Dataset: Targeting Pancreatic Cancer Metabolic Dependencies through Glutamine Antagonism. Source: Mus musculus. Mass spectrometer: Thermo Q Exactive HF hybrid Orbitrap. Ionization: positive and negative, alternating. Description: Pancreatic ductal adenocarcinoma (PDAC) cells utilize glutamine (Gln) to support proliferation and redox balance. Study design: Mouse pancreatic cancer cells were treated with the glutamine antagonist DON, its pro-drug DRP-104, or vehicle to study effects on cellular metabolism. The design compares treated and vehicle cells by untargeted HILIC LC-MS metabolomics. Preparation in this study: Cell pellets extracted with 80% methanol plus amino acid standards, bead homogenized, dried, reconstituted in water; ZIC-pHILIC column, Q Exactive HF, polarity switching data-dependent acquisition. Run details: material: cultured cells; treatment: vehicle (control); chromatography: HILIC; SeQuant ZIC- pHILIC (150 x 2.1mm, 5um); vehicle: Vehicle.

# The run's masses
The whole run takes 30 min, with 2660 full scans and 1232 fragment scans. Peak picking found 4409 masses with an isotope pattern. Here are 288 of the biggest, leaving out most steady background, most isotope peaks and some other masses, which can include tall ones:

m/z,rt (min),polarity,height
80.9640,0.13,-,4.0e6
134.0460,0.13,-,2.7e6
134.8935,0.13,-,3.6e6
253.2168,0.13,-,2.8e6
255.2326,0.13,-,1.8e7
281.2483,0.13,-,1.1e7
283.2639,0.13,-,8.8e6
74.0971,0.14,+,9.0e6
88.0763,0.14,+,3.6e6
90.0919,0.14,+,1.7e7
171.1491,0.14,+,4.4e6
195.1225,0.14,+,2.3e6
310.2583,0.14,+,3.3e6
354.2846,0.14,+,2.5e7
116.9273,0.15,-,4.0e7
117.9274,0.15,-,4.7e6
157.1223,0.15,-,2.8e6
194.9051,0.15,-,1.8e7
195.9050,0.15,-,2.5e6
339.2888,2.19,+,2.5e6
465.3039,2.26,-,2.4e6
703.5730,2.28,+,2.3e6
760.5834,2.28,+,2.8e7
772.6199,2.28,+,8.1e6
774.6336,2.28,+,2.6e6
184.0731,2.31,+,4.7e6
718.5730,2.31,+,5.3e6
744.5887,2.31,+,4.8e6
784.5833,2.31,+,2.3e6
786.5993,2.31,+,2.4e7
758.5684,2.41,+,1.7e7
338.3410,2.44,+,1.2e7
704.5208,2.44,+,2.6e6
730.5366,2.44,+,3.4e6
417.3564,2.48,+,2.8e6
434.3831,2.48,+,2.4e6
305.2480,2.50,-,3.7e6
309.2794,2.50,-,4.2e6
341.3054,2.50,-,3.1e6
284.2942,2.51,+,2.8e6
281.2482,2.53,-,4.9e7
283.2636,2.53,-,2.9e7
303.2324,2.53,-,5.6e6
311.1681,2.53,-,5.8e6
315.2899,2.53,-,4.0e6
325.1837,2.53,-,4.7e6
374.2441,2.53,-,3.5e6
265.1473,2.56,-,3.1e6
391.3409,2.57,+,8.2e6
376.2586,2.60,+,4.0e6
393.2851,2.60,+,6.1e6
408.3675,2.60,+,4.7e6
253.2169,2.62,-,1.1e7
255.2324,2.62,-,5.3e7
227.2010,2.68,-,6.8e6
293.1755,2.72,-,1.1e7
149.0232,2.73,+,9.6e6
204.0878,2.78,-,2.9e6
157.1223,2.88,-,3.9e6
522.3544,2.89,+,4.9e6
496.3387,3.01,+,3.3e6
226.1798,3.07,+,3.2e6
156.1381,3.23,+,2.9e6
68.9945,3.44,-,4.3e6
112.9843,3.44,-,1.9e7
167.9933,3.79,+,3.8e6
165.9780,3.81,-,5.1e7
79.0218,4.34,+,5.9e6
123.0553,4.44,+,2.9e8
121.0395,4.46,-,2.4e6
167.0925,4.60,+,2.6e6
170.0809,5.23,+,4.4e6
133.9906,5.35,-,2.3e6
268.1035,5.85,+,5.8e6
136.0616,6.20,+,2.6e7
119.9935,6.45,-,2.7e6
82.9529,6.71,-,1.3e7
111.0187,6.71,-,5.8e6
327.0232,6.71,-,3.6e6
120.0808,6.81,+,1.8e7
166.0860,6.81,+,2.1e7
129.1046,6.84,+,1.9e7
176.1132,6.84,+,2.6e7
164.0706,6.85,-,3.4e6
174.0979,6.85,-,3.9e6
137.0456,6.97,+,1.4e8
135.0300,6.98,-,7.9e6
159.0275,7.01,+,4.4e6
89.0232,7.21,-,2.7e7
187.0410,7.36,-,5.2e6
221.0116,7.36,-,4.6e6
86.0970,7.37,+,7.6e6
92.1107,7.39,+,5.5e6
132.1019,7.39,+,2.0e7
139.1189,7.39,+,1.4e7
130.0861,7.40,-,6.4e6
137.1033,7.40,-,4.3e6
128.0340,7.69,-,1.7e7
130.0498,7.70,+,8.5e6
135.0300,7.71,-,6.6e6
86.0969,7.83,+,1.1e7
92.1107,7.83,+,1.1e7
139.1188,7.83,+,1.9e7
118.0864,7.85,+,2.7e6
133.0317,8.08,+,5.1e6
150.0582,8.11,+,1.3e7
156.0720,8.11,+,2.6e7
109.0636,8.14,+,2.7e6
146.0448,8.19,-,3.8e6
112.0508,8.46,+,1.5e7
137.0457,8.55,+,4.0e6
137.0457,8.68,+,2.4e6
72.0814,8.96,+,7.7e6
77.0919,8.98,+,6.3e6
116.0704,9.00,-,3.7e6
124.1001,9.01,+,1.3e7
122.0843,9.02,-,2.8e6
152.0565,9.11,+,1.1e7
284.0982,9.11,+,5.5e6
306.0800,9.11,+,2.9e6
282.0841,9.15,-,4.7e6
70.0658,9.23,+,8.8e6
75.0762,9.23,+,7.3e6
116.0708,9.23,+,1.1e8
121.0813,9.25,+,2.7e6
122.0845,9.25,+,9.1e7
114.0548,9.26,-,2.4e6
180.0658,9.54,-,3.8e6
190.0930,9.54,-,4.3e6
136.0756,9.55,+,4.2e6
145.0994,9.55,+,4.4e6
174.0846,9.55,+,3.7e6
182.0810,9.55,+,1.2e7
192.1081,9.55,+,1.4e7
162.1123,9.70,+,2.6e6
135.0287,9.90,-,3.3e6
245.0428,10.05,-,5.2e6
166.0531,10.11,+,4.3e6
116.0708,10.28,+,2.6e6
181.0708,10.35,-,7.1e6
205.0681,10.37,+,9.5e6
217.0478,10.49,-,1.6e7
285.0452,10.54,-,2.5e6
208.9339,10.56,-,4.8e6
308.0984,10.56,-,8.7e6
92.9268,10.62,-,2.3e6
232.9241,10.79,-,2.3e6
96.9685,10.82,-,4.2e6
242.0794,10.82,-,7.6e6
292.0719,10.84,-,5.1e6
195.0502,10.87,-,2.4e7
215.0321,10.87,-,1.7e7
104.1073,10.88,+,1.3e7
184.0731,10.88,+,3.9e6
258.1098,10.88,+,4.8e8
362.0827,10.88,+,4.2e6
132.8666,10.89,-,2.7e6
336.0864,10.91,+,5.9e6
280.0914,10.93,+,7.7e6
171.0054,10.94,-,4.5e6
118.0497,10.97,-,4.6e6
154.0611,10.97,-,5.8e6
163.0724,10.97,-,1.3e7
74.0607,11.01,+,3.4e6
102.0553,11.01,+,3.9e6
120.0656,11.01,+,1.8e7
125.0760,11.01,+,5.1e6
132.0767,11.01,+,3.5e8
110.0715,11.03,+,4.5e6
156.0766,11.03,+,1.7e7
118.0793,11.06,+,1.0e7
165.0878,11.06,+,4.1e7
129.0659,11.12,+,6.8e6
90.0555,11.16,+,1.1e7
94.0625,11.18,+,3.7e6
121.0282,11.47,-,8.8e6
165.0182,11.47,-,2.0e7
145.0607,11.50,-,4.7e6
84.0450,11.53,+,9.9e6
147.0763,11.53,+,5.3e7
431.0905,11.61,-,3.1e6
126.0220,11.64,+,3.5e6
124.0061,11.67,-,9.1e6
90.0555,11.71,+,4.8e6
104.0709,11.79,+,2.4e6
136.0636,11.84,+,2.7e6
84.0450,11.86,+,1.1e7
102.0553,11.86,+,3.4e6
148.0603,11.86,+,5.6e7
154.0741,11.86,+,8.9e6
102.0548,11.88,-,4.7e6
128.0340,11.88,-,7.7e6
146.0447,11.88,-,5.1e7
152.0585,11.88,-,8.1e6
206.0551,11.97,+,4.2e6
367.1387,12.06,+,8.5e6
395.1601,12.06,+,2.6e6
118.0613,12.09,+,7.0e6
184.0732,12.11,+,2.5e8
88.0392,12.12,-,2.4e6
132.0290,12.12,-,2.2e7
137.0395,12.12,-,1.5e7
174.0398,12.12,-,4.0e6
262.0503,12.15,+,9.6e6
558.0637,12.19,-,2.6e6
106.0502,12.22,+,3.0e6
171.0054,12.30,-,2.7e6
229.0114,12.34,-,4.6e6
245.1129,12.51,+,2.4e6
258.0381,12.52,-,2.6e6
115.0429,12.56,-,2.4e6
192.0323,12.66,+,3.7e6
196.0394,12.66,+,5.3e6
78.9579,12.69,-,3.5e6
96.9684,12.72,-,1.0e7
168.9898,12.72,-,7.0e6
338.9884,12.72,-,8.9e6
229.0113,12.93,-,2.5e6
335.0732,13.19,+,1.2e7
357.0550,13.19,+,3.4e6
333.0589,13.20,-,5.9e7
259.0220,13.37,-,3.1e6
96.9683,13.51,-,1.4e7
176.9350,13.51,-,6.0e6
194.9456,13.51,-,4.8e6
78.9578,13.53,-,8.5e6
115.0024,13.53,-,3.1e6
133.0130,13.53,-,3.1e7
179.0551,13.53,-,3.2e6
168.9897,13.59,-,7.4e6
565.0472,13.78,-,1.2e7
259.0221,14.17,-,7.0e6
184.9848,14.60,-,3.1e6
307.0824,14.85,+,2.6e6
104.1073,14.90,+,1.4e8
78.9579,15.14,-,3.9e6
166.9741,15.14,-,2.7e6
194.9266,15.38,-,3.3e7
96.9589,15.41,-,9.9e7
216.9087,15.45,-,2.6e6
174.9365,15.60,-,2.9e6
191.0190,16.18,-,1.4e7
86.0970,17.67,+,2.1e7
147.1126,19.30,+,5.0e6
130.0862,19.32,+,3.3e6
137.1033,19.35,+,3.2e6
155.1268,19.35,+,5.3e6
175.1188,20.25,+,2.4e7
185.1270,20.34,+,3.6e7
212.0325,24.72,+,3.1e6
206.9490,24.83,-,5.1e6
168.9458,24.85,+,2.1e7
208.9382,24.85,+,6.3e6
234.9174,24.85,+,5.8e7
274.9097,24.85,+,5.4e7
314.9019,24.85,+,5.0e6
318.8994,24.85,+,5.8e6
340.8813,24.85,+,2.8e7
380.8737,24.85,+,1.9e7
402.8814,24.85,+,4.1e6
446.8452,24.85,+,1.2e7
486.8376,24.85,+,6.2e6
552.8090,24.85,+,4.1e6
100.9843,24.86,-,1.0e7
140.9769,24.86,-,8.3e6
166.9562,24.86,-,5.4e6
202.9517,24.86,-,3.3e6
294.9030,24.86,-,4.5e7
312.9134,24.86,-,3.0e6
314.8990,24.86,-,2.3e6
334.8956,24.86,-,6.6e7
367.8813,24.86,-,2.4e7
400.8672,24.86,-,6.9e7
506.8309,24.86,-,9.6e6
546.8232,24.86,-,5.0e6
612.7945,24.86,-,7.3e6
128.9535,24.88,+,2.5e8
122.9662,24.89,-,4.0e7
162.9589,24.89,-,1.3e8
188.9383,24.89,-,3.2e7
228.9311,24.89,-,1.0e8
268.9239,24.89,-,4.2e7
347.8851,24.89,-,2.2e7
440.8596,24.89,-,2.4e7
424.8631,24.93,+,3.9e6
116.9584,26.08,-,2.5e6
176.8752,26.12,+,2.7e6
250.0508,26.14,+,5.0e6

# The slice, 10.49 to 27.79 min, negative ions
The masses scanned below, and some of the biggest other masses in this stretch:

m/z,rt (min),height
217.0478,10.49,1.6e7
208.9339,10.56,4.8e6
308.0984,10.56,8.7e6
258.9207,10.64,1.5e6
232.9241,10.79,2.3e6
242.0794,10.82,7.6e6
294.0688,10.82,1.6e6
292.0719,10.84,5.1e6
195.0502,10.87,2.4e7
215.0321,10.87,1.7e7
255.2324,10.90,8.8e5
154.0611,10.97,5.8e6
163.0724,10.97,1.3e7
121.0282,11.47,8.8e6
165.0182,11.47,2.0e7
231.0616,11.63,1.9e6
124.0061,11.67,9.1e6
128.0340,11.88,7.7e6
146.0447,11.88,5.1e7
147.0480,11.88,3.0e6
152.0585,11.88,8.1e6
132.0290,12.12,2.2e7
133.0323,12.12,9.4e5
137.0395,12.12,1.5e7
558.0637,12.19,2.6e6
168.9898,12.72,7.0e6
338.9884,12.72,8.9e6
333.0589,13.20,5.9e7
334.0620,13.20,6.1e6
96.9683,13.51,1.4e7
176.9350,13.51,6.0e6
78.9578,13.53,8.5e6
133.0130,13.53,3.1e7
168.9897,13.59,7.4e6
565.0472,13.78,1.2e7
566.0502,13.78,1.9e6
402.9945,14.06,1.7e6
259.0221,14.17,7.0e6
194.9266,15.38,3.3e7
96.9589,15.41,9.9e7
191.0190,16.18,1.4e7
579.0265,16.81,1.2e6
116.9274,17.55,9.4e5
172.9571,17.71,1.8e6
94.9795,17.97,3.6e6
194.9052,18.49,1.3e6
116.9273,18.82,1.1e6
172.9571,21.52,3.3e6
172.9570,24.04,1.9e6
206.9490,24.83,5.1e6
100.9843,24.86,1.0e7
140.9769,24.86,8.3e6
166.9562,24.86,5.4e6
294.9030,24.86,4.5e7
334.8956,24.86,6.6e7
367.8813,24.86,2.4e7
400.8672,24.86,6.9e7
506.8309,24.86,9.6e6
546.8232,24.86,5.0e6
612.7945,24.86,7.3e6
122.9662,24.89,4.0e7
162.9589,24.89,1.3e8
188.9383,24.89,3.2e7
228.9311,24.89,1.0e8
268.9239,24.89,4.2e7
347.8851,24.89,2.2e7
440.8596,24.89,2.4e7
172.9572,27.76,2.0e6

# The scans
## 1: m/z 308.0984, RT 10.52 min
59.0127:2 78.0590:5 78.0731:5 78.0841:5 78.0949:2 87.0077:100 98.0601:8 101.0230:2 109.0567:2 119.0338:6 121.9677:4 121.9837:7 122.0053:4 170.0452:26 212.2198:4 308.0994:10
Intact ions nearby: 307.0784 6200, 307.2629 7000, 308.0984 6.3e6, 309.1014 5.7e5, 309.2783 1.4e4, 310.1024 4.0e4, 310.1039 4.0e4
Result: Ion formula C11H18NO9-; adduct and structure open. This scan alone may not settle the call.

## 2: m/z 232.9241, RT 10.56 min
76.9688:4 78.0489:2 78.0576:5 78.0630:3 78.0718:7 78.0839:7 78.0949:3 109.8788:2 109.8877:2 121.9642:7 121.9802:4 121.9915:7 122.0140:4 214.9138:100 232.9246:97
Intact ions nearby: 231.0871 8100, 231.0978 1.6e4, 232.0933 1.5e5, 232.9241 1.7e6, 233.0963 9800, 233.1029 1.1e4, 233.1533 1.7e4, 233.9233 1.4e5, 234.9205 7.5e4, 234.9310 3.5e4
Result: Reads as inorganic or metal-containing ion. This scan alone may not settle the call.

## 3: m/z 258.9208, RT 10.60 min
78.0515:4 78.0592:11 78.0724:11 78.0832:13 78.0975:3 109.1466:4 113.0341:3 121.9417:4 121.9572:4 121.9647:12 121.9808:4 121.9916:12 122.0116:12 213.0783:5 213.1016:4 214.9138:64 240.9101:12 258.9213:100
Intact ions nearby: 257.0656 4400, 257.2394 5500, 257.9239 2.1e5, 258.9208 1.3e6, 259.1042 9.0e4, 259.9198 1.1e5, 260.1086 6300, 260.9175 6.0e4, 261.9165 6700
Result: Reads as inorganic or metal-containing ion. This scan alone may not settle the call.

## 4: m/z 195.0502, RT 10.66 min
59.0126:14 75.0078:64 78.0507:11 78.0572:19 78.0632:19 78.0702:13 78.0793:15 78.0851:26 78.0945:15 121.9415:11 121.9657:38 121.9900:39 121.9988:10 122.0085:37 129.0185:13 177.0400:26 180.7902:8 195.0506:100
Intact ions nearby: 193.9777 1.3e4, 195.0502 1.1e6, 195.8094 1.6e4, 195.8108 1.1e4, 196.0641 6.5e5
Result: Ion formula C6H11O7-; adduct and structure open. This scan alone may not settle the call. Some main peaks are unassigned, so the spectrum may be mixed.

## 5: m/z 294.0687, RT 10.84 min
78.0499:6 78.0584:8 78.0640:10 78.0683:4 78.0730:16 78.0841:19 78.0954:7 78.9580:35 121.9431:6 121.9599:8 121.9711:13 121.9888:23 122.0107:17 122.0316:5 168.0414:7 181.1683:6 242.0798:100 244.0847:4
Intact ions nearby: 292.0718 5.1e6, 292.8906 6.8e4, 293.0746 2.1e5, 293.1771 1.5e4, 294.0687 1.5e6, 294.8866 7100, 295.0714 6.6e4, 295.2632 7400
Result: Best ion formula, uncertain: C8H20ClNO6P-. What was isolated is the M+2 isotope of that ion.

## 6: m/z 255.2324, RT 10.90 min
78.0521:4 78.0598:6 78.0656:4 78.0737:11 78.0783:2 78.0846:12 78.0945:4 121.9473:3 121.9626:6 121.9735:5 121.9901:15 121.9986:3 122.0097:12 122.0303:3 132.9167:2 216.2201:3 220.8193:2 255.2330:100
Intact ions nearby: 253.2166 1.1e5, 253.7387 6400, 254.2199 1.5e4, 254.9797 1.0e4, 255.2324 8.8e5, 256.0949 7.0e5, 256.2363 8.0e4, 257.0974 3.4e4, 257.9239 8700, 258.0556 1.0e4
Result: Best ion formula, uncertain: C16H31O2-.

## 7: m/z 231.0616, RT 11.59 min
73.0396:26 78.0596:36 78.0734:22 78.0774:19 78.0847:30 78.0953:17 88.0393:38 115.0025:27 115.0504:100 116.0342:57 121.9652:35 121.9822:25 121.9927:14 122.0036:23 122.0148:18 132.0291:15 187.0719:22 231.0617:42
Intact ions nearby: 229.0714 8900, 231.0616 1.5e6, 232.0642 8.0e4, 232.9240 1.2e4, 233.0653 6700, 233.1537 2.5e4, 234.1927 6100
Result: Best ion formula, uncertain: C8H11N2O6-.

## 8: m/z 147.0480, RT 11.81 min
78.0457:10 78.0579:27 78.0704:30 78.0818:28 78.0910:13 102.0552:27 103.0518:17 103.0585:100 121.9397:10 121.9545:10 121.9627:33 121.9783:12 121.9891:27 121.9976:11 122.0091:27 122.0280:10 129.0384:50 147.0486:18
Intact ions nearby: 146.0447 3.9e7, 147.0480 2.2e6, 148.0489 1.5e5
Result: Precursor loses H2O to 129.0384, CO2 to 103.0585.

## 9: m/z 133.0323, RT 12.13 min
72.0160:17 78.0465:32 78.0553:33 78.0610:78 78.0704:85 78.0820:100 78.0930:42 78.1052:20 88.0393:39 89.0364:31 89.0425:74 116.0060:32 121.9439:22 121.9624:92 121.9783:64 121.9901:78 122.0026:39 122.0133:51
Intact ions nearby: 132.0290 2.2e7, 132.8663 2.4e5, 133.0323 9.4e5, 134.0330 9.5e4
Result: Precursor loses NH3 to 116.0060, CO2 to 89.0425.

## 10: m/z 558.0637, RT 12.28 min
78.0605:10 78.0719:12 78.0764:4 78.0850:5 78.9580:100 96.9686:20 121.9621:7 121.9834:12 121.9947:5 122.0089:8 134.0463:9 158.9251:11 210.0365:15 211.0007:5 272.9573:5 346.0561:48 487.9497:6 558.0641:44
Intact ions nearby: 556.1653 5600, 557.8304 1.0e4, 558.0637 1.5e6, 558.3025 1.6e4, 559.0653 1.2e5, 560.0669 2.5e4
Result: Ion formula C15H22N5O14P2-; adduct and structure open. This scan alone may not settle the call.

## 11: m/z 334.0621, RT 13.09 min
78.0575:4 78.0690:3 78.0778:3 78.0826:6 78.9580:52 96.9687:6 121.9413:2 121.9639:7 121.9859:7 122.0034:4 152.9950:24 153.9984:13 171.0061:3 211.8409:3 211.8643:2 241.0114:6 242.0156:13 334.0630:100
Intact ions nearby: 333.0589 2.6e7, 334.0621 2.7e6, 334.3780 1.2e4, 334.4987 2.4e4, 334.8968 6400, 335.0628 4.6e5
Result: Likely magnesium adduct ion: MgC17H14N2O2S-.

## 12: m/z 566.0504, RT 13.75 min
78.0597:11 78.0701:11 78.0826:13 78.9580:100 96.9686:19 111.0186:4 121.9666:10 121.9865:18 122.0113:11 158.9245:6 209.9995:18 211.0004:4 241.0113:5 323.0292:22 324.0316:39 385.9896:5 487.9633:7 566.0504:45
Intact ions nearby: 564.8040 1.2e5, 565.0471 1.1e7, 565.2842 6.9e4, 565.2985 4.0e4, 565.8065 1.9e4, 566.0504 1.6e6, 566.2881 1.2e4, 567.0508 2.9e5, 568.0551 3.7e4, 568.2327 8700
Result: Ion formula C15H23N2O17P2-; adduct and structure open. What was isolated is the M+1 isotope of that ion.

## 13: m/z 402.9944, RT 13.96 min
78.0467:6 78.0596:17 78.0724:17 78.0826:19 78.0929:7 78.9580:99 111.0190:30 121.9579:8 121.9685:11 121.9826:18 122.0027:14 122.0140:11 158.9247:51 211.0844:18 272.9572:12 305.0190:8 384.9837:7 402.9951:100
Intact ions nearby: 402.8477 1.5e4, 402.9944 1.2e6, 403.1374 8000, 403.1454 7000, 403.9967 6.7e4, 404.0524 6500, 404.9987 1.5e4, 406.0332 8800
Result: [M-H]- of C9H14N2O12P2; best candidate, uncertain: Uridine 5'-diphosphate, O=c1ccn(C2OC(COP(=O)(O)OP(=O)(O)O)C(O)C2O)c(=O)[nH]1.

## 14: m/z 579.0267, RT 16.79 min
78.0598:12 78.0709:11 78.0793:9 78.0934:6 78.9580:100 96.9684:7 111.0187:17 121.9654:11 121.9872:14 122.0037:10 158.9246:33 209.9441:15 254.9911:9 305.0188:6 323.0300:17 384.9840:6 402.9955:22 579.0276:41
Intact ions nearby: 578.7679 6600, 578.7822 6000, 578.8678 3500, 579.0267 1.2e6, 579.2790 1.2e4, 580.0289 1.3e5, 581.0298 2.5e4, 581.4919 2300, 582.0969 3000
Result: Ion formula C15H21N2O18P2-; adduct and structure open. This scan alone may not settle the call.

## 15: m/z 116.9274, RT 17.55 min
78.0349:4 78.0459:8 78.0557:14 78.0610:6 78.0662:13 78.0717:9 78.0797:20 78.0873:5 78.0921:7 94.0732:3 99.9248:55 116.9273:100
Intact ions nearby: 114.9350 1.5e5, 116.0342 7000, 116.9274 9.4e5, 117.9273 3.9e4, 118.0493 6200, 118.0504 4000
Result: Reads as inorganic or metal-containing ion. This scan alone may not settle the call.

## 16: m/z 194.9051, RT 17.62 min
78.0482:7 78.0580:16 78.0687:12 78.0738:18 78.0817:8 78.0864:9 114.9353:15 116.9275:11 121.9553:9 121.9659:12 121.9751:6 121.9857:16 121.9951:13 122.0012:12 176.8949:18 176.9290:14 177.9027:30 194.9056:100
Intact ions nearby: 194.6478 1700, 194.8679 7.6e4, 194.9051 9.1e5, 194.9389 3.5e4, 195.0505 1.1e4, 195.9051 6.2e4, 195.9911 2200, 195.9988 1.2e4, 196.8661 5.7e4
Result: Reads as inorganic or metal-containing ion. This scan alone may not settle the call.

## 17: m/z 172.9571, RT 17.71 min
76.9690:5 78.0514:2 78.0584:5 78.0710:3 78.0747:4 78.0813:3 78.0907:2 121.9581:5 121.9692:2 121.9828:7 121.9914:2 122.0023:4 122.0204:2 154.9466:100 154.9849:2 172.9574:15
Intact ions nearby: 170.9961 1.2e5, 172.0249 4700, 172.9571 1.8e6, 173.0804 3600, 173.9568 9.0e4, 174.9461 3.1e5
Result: Reads as inorganic or metal-containing ion.

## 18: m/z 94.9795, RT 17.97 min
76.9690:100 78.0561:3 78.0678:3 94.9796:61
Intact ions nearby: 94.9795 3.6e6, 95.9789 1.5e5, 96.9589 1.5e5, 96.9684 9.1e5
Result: Reads as inorganic or metal-containing ion.

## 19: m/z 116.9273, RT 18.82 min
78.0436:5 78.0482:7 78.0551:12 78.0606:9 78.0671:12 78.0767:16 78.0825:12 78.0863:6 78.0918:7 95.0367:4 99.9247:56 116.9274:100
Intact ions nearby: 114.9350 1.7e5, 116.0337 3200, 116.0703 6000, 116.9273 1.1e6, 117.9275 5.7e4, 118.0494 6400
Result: Reads as inorganic or metal-containing ion. This scan alone may not settle the call.

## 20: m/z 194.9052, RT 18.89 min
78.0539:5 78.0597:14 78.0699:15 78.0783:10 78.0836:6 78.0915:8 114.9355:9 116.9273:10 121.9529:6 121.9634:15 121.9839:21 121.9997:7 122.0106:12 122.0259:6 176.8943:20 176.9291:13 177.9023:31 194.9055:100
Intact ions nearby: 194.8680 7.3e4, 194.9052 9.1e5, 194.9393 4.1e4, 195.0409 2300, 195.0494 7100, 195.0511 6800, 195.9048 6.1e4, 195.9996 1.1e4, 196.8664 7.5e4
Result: Reads as inorganic or metal-containing ion. This scan alone may not settle the call.

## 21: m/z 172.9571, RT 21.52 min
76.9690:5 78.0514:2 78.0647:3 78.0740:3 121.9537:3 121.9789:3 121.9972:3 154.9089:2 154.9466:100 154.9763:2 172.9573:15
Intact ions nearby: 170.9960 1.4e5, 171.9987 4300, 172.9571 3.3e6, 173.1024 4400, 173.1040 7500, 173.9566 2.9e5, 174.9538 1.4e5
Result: Reads as inorganic or metal-containing ion. This scan alone may not settle the call.

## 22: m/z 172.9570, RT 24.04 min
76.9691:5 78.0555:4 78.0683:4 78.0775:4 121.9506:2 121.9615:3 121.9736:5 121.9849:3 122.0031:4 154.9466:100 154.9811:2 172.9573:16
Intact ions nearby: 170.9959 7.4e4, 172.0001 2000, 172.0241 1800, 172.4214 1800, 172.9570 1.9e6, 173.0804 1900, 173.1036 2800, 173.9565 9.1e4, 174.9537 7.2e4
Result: Reads as inorganic or metal-containing ion.

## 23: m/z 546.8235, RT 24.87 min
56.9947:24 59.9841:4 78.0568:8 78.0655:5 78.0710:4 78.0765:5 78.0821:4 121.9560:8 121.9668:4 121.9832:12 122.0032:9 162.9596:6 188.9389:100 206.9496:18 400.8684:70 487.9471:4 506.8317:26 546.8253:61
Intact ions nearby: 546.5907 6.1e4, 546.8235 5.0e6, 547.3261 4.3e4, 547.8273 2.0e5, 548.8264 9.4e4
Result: Reads as inorganic or metal-containing ion. This scan alone may not settle the call.

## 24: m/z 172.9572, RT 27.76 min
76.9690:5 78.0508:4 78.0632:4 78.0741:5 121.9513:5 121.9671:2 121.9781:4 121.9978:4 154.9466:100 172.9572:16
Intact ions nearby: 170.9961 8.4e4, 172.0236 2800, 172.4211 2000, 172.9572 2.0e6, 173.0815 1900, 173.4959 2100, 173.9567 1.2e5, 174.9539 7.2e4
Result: Reads as inorganic or metal-containing ion.

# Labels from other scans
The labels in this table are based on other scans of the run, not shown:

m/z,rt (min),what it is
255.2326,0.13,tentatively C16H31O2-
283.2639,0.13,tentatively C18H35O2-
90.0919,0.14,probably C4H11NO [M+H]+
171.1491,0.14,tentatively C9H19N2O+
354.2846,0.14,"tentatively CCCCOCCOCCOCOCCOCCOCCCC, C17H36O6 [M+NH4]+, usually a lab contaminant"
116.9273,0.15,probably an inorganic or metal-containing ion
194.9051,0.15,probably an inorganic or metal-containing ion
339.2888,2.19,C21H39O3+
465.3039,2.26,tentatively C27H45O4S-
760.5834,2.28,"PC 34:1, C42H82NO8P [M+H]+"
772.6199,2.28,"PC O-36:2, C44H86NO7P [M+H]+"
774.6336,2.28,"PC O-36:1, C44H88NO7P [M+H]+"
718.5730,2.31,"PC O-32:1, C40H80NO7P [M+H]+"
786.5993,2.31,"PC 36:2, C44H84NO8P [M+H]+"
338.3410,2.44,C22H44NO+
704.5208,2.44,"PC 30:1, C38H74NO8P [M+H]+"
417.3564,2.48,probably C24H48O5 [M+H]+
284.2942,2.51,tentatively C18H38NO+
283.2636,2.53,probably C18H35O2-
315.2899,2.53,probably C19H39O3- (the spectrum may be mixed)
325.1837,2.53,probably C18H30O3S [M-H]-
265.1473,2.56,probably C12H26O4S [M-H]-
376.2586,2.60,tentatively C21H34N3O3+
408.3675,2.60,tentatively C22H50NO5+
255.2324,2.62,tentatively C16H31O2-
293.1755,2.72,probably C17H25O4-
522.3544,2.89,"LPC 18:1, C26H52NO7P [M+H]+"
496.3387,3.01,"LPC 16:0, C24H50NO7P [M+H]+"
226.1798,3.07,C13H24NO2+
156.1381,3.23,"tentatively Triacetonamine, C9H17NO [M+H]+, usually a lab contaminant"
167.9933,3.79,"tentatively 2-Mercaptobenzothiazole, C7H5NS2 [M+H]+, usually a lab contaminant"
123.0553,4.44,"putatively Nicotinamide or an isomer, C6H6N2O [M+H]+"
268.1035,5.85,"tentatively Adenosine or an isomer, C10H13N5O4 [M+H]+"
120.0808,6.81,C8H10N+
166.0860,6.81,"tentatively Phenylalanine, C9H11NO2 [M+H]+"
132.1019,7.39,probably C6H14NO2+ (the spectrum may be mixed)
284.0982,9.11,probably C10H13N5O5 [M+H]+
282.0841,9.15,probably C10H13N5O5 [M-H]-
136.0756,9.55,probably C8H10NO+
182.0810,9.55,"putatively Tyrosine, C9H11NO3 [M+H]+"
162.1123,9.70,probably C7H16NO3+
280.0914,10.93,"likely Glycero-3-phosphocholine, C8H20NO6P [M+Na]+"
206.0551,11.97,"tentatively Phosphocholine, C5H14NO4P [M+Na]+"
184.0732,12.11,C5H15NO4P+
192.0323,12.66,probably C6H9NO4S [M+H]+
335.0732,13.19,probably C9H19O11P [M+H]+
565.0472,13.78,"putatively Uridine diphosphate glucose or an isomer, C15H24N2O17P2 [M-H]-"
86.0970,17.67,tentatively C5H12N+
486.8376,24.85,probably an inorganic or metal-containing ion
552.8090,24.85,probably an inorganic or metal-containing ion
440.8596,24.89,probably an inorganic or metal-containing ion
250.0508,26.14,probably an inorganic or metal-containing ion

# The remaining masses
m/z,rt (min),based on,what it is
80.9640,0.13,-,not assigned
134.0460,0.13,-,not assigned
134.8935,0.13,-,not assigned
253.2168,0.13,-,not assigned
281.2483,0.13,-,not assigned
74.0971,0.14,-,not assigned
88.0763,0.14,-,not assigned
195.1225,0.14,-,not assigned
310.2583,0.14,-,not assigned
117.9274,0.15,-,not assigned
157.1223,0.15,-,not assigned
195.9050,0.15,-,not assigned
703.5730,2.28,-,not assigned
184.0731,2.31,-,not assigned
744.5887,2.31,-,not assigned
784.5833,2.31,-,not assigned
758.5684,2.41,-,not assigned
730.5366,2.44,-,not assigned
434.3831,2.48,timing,probably [M+NH4]+ of the molecule that gives 417.3564 (C24H48O5)
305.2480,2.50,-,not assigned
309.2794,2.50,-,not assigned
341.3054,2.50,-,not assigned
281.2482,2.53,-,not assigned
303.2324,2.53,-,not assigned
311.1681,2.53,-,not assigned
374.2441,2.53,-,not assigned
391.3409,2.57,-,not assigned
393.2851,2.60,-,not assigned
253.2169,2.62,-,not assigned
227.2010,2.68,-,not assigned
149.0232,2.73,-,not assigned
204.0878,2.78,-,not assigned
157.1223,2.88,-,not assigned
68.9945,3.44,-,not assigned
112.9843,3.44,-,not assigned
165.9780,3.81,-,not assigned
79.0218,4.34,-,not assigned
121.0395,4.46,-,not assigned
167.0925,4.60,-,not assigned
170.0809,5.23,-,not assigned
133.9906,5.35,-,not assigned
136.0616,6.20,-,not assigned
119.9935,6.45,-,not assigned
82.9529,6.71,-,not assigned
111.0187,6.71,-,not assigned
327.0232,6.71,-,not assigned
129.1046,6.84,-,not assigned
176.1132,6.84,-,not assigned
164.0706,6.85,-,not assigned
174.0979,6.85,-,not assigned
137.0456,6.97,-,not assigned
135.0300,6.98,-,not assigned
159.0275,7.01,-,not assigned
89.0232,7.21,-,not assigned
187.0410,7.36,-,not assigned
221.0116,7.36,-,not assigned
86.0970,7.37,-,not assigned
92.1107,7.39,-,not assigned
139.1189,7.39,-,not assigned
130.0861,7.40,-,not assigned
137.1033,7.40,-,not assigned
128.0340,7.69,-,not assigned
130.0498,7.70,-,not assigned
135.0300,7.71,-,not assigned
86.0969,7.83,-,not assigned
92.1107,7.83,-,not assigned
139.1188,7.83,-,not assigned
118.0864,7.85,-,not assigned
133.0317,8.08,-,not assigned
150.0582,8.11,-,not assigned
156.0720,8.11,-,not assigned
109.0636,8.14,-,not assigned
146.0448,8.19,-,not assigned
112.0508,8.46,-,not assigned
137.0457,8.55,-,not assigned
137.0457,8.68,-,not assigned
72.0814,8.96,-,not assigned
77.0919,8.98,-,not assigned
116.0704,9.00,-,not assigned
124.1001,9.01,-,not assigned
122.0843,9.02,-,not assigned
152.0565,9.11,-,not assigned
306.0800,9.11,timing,probably [M+Na]+ of the molecule that gives 284.0982 (C10H13N5O5)
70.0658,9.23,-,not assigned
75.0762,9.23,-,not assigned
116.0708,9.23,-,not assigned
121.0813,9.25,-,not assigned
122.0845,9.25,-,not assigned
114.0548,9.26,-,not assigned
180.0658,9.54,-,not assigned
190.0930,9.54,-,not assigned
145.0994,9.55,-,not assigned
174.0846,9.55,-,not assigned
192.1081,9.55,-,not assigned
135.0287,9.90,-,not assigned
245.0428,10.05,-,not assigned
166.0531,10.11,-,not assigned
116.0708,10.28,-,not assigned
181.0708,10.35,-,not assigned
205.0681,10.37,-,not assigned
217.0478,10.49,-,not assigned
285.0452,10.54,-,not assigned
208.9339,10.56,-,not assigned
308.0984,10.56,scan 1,probably C11H18NO9-
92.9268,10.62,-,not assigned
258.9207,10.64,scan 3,probably an inorganic or metal-containing ion
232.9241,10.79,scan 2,probably an inorganic or metal-containing ion
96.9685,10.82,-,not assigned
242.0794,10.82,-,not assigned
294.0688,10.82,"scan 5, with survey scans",probably an isotope peak of 292.0719
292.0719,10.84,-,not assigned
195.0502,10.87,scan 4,probably C6H11O7- (the spectrum may be mixed)
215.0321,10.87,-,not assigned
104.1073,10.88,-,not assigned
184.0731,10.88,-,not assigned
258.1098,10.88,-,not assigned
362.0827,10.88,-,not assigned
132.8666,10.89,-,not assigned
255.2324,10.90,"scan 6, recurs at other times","tentatively C16H31O2- (perhaps background, or a peak's tail)"
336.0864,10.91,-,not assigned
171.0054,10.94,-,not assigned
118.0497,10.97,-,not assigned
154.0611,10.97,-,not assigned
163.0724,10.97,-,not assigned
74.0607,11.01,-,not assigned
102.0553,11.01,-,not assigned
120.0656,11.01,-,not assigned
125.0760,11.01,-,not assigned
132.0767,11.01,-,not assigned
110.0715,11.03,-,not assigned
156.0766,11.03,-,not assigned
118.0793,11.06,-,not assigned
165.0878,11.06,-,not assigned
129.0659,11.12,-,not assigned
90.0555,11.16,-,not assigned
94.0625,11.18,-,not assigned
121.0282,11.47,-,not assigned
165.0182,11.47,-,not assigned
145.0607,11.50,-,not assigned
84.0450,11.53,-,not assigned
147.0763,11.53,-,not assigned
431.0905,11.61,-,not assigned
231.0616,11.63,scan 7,tentatively C8H11N2O6-
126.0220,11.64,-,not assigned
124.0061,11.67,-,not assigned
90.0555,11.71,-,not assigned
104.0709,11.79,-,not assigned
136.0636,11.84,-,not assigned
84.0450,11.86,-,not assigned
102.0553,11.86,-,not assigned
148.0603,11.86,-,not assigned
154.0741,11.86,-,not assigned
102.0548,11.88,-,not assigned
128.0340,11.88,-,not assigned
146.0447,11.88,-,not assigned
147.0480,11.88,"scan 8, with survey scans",probably an isotope peak of 146.0447
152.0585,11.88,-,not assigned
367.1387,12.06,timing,probably [2M+H]+ of the molecule that gives 206.0551 (tentatively Phosphocholine)
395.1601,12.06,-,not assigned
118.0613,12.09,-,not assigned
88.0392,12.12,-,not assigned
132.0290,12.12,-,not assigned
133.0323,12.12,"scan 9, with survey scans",probably an isotope peak of 132.0290
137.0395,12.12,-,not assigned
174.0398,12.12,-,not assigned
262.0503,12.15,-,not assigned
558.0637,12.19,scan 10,probably C15H22N5O14P2-
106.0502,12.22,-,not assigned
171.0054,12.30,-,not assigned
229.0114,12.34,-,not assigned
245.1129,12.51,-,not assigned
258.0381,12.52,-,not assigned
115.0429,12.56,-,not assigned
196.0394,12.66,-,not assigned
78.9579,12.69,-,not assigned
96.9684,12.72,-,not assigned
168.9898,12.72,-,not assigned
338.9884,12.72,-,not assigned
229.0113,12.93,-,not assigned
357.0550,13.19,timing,probably [M+Na]+ of the molecule that gives 335.0732 (C9H19O11P)
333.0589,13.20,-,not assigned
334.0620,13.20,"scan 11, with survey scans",probably an isotope peak of 333.0589
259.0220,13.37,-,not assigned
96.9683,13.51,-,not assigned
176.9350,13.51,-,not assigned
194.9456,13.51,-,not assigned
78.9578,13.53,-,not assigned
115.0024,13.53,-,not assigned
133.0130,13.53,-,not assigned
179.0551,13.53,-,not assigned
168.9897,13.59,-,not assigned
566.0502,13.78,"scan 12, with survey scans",probably an isotope peak of 565.0472
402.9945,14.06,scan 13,"tentatively Uridine 5'-diphosphate, C9H14N2O12P2 [M-H]-"
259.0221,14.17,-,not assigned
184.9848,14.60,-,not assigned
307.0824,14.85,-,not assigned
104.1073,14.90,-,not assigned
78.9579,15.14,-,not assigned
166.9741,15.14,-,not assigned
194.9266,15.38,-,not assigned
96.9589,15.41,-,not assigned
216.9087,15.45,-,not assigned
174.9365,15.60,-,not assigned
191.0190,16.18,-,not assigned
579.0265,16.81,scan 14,probably C15H21N2O18P2-
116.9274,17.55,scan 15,probably an inorganic or metal-containing ion
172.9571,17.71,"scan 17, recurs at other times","probably an inorganic or metal-containing ion (perhaps background, or a peak's tail)"
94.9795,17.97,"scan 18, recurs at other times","probably an inorganic or metal-containing ion (perhaps background, or a peak's tail)"
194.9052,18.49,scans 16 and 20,probably an inorganic or metal-containing ion
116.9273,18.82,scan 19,probably an inorganic or metal-containing ion
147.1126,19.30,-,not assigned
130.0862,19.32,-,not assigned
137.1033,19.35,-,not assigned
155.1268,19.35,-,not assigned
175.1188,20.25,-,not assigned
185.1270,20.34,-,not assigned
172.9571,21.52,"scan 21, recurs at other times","probably an inorganic or metal-containing ion (perhaps background, or a peak's tail)"
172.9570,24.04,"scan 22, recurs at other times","probably an inorganic or metal-containing ion (perhaps background, or a peak's tail)"
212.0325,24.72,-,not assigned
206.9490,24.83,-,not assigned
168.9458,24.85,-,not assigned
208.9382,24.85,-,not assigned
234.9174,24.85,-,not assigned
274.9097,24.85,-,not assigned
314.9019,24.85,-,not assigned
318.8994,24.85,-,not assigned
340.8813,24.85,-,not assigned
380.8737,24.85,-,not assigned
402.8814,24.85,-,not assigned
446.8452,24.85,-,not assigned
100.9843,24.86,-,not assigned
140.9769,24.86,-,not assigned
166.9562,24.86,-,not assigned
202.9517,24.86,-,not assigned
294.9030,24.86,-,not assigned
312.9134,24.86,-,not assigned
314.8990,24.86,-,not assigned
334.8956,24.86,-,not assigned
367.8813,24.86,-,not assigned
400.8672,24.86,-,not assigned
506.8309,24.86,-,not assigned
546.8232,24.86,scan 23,probably an inorganic or metal-containing ion
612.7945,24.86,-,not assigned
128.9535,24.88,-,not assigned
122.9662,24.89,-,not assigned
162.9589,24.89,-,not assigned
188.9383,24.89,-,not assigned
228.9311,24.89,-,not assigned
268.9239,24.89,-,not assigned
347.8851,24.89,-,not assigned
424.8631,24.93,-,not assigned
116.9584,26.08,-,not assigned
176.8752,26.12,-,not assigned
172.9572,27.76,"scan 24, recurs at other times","probably an inorganic or metal-containing ion (perhaps background, or a peak's tail)"

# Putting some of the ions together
- At 2.48 min, 2 masses probably come from one molecule, C24H48O5: 417.3564 [M+H]+ and 434.3831 [M+NH4]+.
- At 9.11 min, 2 masses probably come from one molecule, C10H13N5O5: 284.0982 [M+H]+ and 306.0800 [M+Na]+.
- At 11.97 min, 2 masses probably come from one molecule, tentatively Phosphocholine (C5H14NO4P): 206.0551 [M+Na]+ and 367.1387 [2M+H]+.
- At 13.19 min, 2 masses probably come from one molecule, C9H19O11P: 335.0732 [M+H]+ and 357.0550 [M+Na]+.